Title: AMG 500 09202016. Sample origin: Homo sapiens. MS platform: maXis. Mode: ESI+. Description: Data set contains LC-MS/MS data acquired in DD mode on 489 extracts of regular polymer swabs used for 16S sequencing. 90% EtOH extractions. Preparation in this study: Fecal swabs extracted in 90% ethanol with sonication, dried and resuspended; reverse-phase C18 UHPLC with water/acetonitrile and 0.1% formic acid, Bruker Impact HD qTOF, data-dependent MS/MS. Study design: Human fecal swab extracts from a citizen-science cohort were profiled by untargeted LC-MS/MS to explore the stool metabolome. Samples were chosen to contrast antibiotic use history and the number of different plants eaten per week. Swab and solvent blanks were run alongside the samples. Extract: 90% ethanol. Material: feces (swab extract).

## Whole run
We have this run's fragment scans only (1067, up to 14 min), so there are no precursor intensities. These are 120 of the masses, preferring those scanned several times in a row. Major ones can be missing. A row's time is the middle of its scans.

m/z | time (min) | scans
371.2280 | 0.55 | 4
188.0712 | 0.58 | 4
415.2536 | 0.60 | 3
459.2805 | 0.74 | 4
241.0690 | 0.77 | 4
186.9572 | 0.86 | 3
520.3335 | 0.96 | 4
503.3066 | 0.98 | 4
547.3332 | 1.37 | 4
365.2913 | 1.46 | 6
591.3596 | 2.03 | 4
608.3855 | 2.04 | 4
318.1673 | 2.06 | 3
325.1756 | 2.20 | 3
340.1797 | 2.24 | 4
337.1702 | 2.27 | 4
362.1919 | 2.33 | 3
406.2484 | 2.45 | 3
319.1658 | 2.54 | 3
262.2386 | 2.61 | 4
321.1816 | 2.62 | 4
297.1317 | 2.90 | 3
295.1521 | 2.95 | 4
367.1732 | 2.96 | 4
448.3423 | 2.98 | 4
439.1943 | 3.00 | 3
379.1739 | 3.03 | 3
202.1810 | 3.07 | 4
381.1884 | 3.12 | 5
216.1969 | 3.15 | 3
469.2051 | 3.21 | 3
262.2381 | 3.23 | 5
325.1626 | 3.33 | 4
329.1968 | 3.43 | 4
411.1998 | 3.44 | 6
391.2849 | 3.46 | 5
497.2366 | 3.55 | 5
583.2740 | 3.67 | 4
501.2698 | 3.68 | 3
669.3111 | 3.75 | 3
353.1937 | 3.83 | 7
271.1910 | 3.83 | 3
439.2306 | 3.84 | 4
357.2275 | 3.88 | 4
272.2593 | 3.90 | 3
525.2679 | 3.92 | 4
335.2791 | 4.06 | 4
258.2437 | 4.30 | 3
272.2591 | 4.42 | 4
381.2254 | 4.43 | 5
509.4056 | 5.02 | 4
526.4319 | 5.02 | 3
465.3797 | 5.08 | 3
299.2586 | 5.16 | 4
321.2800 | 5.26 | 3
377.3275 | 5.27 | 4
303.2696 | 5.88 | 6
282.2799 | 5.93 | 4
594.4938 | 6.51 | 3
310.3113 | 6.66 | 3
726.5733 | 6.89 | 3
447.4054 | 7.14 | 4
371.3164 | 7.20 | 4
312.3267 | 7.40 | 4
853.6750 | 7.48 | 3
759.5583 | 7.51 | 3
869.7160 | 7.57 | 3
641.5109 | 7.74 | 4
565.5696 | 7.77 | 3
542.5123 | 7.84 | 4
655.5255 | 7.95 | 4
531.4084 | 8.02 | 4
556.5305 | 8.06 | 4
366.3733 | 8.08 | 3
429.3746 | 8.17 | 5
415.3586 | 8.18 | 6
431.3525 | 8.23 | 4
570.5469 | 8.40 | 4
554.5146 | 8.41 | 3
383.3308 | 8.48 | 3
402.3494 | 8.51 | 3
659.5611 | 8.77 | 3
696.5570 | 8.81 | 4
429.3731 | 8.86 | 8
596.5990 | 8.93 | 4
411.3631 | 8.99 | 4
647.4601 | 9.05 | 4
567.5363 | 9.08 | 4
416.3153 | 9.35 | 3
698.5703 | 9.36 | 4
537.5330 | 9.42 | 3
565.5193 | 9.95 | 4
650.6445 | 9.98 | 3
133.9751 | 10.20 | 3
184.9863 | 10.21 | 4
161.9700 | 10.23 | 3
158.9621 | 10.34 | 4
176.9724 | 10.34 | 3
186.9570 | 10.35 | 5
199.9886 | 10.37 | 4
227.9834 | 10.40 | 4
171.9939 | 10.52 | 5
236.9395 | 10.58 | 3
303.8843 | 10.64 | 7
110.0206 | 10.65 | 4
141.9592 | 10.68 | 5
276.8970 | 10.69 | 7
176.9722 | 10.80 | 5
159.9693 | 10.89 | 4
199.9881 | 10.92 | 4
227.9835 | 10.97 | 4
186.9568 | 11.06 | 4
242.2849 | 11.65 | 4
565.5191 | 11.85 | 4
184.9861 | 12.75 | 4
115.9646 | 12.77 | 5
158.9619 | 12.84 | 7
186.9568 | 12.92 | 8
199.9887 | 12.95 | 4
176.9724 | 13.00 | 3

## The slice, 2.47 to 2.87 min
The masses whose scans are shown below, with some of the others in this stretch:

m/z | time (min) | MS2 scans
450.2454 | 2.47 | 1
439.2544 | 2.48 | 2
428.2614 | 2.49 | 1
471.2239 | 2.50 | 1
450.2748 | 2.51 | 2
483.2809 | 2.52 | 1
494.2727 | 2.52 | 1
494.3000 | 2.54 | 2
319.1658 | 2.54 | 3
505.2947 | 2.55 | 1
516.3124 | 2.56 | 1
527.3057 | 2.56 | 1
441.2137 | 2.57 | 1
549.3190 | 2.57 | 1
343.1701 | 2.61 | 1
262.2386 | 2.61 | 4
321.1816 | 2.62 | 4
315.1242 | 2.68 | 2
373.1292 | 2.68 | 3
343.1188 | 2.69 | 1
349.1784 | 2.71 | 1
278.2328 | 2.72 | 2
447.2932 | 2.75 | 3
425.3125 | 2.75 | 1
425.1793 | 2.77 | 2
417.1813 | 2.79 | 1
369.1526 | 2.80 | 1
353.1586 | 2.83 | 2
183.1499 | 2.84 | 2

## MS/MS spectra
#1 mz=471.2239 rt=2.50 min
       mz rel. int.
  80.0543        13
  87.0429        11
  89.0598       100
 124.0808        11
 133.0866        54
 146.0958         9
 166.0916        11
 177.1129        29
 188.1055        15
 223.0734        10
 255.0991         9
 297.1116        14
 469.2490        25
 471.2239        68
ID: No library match. Formula: undetermined. Low-mass fragments fit 133.0866 C6H13O3+, 89.0598 C4H9O2+. Often a marker: 133.0866 (polyethylene glycol unit), 89.0598 (polyethylene glycol unit); isomers are possible.

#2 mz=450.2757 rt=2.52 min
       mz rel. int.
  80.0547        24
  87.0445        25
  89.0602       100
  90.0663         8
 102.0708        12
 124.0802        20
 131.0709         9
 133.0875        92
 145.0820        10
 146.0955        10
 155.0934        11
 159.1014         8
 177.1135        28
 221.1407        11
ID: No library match. Formula: undetermined. Low-mass fragments fit 89.0602 C4H9O2+, 87.0445 C4H7O2+. Often a marker: 89.0602 (polyethylene glycol unit); isomers are possible.

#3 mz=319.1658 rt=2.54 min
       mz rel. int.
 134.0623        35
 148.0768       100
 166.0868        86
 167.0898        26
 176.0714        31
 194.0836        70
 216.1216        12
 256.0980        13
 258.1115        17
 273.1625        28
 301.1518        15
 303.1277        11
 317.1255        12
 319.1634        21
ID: Likely formula C17H22N2O4 ([M+H]+, ion C17H23N2O4+). This scan alone may not settle the call.
Peak assignments: 319.1634 precursor; 258.1115 C15H16NO3+ (C2H7NO lost); 256.0980 C15H14NO3+; 176.0714 C10H10NO2+; 166.0868 C9H12NO2+; 148.0768 C9H10NO+
Structure candidates for C17H22N2O4 [M+H]+, most likely first: CCc1c(Cc2[nH]c(C(=O)O)c(C)c2CC)[nH]c(C(=O)O)c1C, p=0.11; not listed, p=0.89

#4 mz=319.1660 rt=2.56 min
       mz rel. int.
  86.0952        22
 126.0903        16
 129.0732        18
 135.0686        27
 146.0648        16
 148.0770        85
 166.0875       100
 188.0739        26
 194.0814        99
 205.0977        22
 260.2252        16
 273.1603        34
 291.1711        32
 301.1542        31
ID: Likely formula C17H22N2O4 ([M+H]+, ion C17H23N2O4+).
Peak assignments: 301.1542 C17H21N2O3+ (H2O lost); 291.1711 C16H23N2O3+ (CO lost); 273.1603 C16H21N2O2+ (CH2O2 lost); 205.0977 C11H13N2O2+; 194.0814 C10H12NO3+; 166.0875 C9H12NO2+; 148.0770 C9H10NO+; 135.0686 C8H9NO+•
Structure candidates for C17H22N2O4 [M+H]+, most likely first: CCc1c(Cc2[nH]c(C(=O)O)c(C)c2CC)[nH]c(C(=O)O)c1C, p=0.15; not listed, p=0.85

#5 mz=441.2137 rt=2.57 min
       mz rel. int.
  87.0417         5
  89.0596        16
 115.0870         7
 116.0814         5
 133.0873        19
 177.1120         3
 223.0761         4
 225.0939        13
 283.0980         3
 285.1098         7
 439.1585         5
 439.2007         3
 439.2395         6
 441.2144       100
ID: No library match. Formula: undetermined. Low-mass fragments fit 116.0814 C4H10N3O+, 115.0870 C5H11N2O+, 89.0596 C4H9O2+. Often a marker: 89.0596 (polyethylene glycol unit); isomers are possible.

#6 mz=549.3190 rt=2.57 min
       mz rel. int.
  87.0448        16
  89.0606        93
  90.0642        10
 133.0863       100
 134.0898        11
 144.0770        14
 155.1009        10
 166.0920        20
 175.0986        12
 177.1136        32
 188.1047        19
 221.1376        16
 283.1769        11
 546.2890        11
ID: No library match. Formula: undetermined. Low-mass fragments fit 89.0606 C4H9O2+, 87.0448 C4H7O2+. Often a marker: 89.0606 (polyethylene glycol unit); isomers are possible.

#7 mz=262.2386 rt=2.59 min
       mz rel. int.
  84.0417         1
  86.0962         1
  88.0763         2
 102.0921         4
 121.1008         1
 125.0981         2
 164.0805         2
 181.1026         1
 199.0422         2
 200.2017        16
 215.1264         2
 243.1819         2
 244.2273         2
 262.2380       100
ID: Best ion formula, uncertain: C14H32NO3+.
Peak assignments: 262.2380 precursor; 244.2273 C14H30NO2+ (H2O lost); 200.2017 C12H26NO+ (C2H6O2 lost); 121.1008 C9H13+; 102.0921 C5H12NO+; 88.0763 C4H10NO+; 86.0962 C5H12N+
Structure candidates for C14H31NO3 [M+H]+, most likely first: 2-[2-(2-hydroxyethoxy)ethyl-octylamino]ethanol, CCCCCCCCN(CCO)CCOCCO, p=0.14; not listed, p=0.86

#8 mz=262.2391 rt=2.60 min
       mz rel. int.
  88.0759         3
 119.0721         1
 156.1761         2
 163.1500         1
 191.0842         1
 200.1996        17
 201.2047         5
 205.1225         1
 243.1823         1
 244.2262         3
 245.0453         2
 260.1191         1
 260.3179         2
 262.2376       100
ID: Best ion formula, uncertain: C14H32NO3+. This scan alone may not settle the call.

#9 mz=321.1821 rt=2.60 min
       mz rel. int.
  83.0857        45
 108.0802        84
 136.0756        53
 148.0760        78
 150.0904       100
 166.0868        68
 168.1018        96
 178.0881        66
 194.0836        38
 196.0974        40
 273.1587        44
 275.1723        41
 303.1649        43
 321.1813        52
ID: Best ion formula, uncertain: C17H25N2O4+.
Peak assignments: 321.1813 precursor; 273.1587 C16H21N2O2+ (CH4O2 lost); 196.0974 C10H14NO3+; 168.1018 C9H14NO2+; 166.0868 C9H12NO2+; 148.0760 C9H10NO+; 136.0756 C8H10NO+; 108.0802 C7H10N+; 83.0857 C6H11+

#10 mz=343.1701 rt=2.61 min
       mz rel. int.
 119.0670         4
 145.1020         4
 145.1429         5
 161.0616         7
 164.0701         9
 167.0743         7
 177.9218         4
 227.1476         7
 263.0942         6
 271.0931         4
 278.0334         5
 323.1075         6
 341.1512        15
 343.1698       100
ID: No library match. Formula: undetermined. Low-mass fragments fit 145.1020 C11H13+.

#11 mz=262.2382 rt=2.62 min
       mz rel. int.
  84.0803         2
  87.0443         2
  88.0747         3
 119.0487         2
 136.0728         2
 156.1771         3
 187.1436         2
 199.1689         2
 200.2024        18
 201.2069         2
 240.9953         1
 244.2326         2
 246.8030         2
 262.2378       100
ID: Best ion formula, uncertain: C14H32NO3+.
Peak assignments: 262.2378 precursor; 200.2024 C12H26NO+ (C2H6O2 lost); 199.1689 C12H23O2+; 87.0443 C4H7O2+; 84.0803 C5H10N+

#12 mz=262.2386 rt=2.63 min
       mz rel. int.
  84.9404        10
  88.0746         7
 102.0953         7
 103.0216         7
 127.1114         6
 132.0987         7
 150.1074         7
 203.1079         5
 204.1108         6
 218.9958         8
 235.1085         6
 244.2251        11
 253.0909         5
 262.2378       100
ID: Best ion formula, uncertain: C14H32NO3+. This scan alone may not settle the call.

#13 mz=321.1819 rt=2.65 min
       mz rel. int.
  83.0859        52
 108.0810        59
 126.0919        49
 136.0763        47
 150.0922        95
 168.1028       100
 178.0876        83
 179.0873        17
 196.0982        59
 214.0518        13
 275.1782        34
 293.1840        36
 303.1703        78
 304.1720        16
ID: Likely formula C17H24N2O4 ([M+H]+, ion C17H25N2O4+).
Peak assignments: 303.1703 C17H23N2O3+ (H2O lost); 196.0982 C10H14NO3+; 178.0876 C10H12NO2+; 168.1028 C9H14NO2+; 150.0922 C9H12NO+; 136.0763 C8H10NO+; 126.0919 C7H12NO+; 108.0810 C7H10N+; 83.0859 C6H11+

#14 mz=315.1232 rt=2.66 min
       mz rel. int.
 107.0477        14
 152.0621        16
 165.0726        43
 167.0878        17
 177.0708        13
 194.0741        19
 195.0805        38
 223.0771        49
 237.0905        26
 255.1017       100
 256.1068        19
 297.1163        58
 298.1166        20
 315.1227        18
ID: Likely formula C18H18O5 ([M+H]+, ion C18H19O5+).
Peak assignments: 315.1227 precursor; 255.1017 C16H15O3+ (C2H4O2 lost); 237.0905 C16H13O2+ (C2H6O3 lost); 223.0771 C15H11O2+ (C3H8O3 lost); 195.0805 C14H11O+; 194.0741 C14H10O+•; 177.0708 C14H9+; 152.0621 C12H8+•

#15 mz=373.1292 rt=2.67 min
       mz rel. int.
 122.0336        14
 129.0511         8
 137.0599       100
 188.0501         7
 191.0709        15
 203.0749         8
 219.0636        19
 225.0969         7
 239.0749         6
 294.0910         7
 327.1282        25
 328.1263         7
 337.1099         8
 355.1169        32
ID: Best ion formula, uncertain: C20H21O7+.
Peak assignments: 355.1169 C20H19O6+ (H2O lost); 337.1099 C20H17O5+ (2 H2O lost); 191.0709 C11H11O3+; 137.0599 C8H9O2+
Structure candidates for C20H20O7 [M+H]+, most likely first: COc1cc(O)cc(C2OC(=O)C3C(c4cc(O)cc(OC)c4)OCC23)c1, p=0.14; COc1cc(CC2C(=O)OCC2C(=O)c2ccc(O)c(OC)c2)ccc1O, p=0.04; not listed, p=0.82

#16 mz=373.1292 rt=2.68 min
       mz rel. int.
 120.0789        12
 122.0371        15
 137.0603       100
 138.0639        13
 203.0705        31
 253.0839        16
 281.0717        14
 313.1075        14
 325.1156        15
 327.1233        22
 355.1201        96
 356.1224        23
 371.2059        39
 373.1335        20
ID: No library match. Formula: undetermined. Mass differences fit H2O to 355.1201, CH2O2 to 327.1233, C2H4O2 to 313.1075.

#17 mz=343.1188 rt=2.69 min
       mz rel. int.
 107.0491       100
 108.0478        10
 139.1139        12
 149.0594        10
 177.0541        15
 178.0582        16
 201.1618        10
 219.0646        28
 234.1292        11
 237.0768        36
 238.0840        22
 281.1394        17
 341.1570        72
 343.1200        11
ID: Likely formula C19H18O6 ([M+H]+, ion C19H19O6+). This scan alone may not settle the call.
Peak assignments: 343.1200 precursor; 238.0840 C12H14O5+•; 237.0768 C12H13O5+; 219.0646 C12H11O4+; 177.0541 C10H9O3+; 149.0594 C9H9O2+; 107.0491 C7H7O+

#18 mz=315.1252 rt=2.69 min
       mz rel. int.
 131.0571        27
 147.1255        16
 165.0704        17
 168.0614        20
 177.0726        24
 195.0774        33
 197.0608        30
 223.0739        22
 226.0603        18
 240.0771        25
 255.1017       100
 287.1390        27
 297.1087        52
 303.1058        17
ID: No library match. Formula: undetermined.

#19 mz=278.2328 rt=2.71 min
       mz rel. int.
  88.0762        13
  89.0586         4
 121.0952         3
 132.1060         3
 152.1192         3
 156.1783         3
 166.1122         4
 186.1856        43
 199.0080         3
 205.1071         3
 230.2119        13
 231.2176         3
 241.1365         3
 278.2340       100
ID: Best ion formula, uncertain: C14H32NO4+. This scan alone may not settle the call.
Peak assignments: 278.2340 precursor; 230.2119 C13H28NO2+ (CH4O2 lost); 186.1856 C11H24NO+ (C3H8O3 lost); 88.0762 C4H10NO+

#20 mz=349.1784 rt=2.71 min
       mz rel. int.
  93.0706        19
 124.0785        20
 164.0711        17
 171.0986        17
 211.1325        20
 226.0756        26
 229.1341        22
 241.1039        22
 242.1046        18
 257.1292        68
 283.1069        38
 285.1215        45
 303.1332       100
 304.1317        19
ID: Best ion formula, uncertain: C18H25N2O5+. This scan alone may not settle the call.
Peak assignments: 304.1317 C17H20O5+•; 303.1332 C16H19N2O4+ (C2H6O lost); 283.1069 C16H15N2O3+; 257.1292 C15H17N2O2+ (C3H8O3 lost); 242.1046 C11H16NO5+; 229.1341 C14H17N2O+; 211.1325 C12H19O3+; 164.0711 C9H10NO2+; 93.0706 C7H9+

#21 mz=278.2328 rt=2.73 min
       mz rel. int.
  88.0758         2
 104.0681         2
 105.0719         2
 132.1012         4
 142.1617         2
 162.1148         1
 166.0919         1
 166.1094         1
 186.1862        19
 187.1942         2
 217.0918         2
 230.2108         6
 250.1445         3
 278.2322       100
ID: Best ion formula, uncertain: C14H32NO4+.
Peak assignments: 278.2322 precursor; 230.2108 C13H28NO2+ (CH4O2 lost); 186.1862 C11H24NO+ (C3H8O3 lost); 132.1012 C6H14NO2+; 88.0758 C4H10NO+

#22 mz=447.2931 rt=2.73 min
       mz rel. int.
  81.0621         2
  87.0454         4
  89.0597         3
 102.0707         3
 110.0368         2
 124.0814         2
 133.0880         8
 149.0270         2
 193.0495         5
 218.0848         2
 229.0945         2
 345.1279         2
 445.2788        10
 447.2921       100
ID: Best ion formula, uncertain: C21H44NaO8+. Another ion of the same compound would help confirm this.

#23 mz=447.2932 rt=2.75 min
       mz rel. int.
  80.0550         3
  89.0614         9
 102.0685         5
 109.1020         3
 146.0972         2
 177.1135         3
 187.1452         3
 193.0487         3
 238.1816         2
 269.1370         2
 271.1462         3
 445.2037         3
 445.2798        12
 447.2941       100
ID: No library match. Formula: undetermined. Low-mass fragments fit 146.0972 C10H12N+, 109.1020 C8H13+.

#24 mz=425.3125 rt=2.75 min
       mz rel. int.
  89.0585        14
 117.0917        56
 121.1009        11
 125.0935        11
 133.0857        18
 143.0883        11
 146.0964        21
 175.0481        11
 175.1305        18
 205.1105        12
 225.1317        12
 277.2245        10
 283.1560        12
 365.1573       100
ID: Best ion formula, uncertain: C21H45O8+. This scan alone may not settle the call.

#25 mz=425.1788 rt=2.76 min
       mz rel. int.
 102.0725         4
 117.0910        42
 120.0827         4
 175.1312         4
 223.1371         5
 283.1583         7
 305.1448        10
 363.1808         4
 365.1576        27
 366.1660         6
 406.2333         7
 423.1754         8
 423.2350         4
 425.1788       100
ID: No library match. Formula: undetermined. Mass differences fit C2H4O2 to 365.1576.

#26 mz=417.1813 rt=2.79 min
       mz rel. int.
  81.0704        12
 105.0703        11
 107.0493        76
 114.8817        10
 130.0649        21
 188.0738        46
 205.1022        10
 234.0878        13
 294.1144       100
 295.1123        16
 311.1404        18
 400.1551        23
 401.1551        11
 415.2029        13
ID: Likely formula C25H24N2O4 ([M+H]+, ion C25H25N2O4+).
Peak assignments: 400.1551 C25H22NO4+ (NH3 lost); 311.1404 C18H19N2O3+; 295.1123 C22H15O+; 294.1144 C18H16NO3+; 234.0878 C13H14O4+•; 205.1022 C16H13+; 130.0649 C9H8N+; 107.0493 C7H7O+; 105.0703 C8H9+; 81.0704 C6H9+

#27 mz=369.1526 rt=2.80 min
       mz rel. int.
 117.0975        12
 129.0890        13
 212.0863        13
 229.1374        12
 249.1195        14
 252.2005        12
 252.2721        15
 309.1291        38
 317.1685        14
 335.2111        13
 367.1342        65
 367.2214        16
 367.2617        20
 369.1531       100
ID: Best ion formula, uncertain: C16H26NaO8+. This scan alone may not settle the call.

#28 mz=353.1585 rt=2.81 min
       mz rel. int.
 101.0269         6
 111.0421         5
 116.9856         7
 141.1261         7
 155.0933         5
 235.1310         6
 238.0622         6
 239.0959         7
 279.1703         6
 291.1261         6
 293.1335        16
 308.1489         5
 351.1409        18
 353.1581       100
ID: Best ion formula, uncertain: C16H26NaO7+. This scan alone may not settle the call.

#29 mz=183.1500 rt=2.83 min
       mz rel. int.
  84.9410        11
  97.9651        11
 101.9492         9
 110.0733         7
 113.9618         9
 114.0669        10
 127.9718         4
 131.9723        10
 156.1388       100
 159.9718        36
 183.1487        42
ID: Best ion formula, uncertain: C10H19N2O+.
Peak assignments: 183.1487 precursor; 156.1388 C9H18NO+ (HCN lost)

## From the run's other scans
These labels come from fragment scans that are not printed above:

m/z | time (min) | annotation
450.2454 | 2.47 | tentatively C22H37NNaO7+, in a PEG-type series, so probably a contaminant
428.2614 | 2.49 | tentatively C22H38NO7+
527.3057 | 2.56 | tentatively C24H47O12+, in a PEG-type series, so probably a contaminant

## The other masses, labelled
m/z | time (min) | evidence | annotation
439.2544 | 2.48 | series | probably a PEG-type polymer or detergent, in a series with steps of C2H4O
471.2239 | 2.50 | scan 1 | unknown
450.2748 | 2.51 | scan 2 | unknown
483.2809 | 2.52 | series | probably a PEG-type polymer or detergent, in a series with steps of C2H4O
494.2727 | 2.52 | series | probably a PEG-type polymer or detergent, in a series with steps of C2H4O
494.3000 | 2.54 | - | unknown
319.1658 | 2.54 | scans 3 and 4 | probably C17H22N2O4 [M+H]+
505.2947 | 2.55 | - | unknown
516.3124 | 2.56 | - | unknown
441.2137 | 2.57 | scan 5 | unknown
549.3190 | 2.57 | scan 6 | unknown
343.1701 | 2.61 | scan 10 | unknown
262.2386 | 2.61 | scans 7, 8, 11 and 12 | tentatively C14H32NO3+
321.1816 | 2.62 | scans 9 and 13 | probably C17H24N2O4 [M+H]+
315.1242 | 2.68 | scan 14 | probably C18H18O5 [M+H]+
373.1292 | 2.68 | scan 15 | tentatively C20H21O7+
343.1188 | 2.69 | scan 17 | probably C19H18O6 [M+H]+
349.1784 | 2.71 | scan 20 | tentatively C18H25N2O5+
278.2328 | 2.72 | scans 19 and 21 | tentatively C14H32NO4+
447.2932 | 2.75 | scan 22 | tentatively C21H44NaO8+
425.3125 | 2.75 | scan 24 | tentatively C21H45O8+
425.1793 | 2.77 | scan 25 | unknown
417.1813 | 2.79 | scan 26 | probably C25H24N2O4 [M+H]+
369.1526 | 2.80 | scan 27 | tentatively C16H26NaO8+
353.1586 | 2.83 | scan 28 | tentatively C16H26NaO7+
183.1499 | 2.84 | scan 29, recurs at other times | tentatively C10H19N2O+ (perhaps background, or a peak's tail)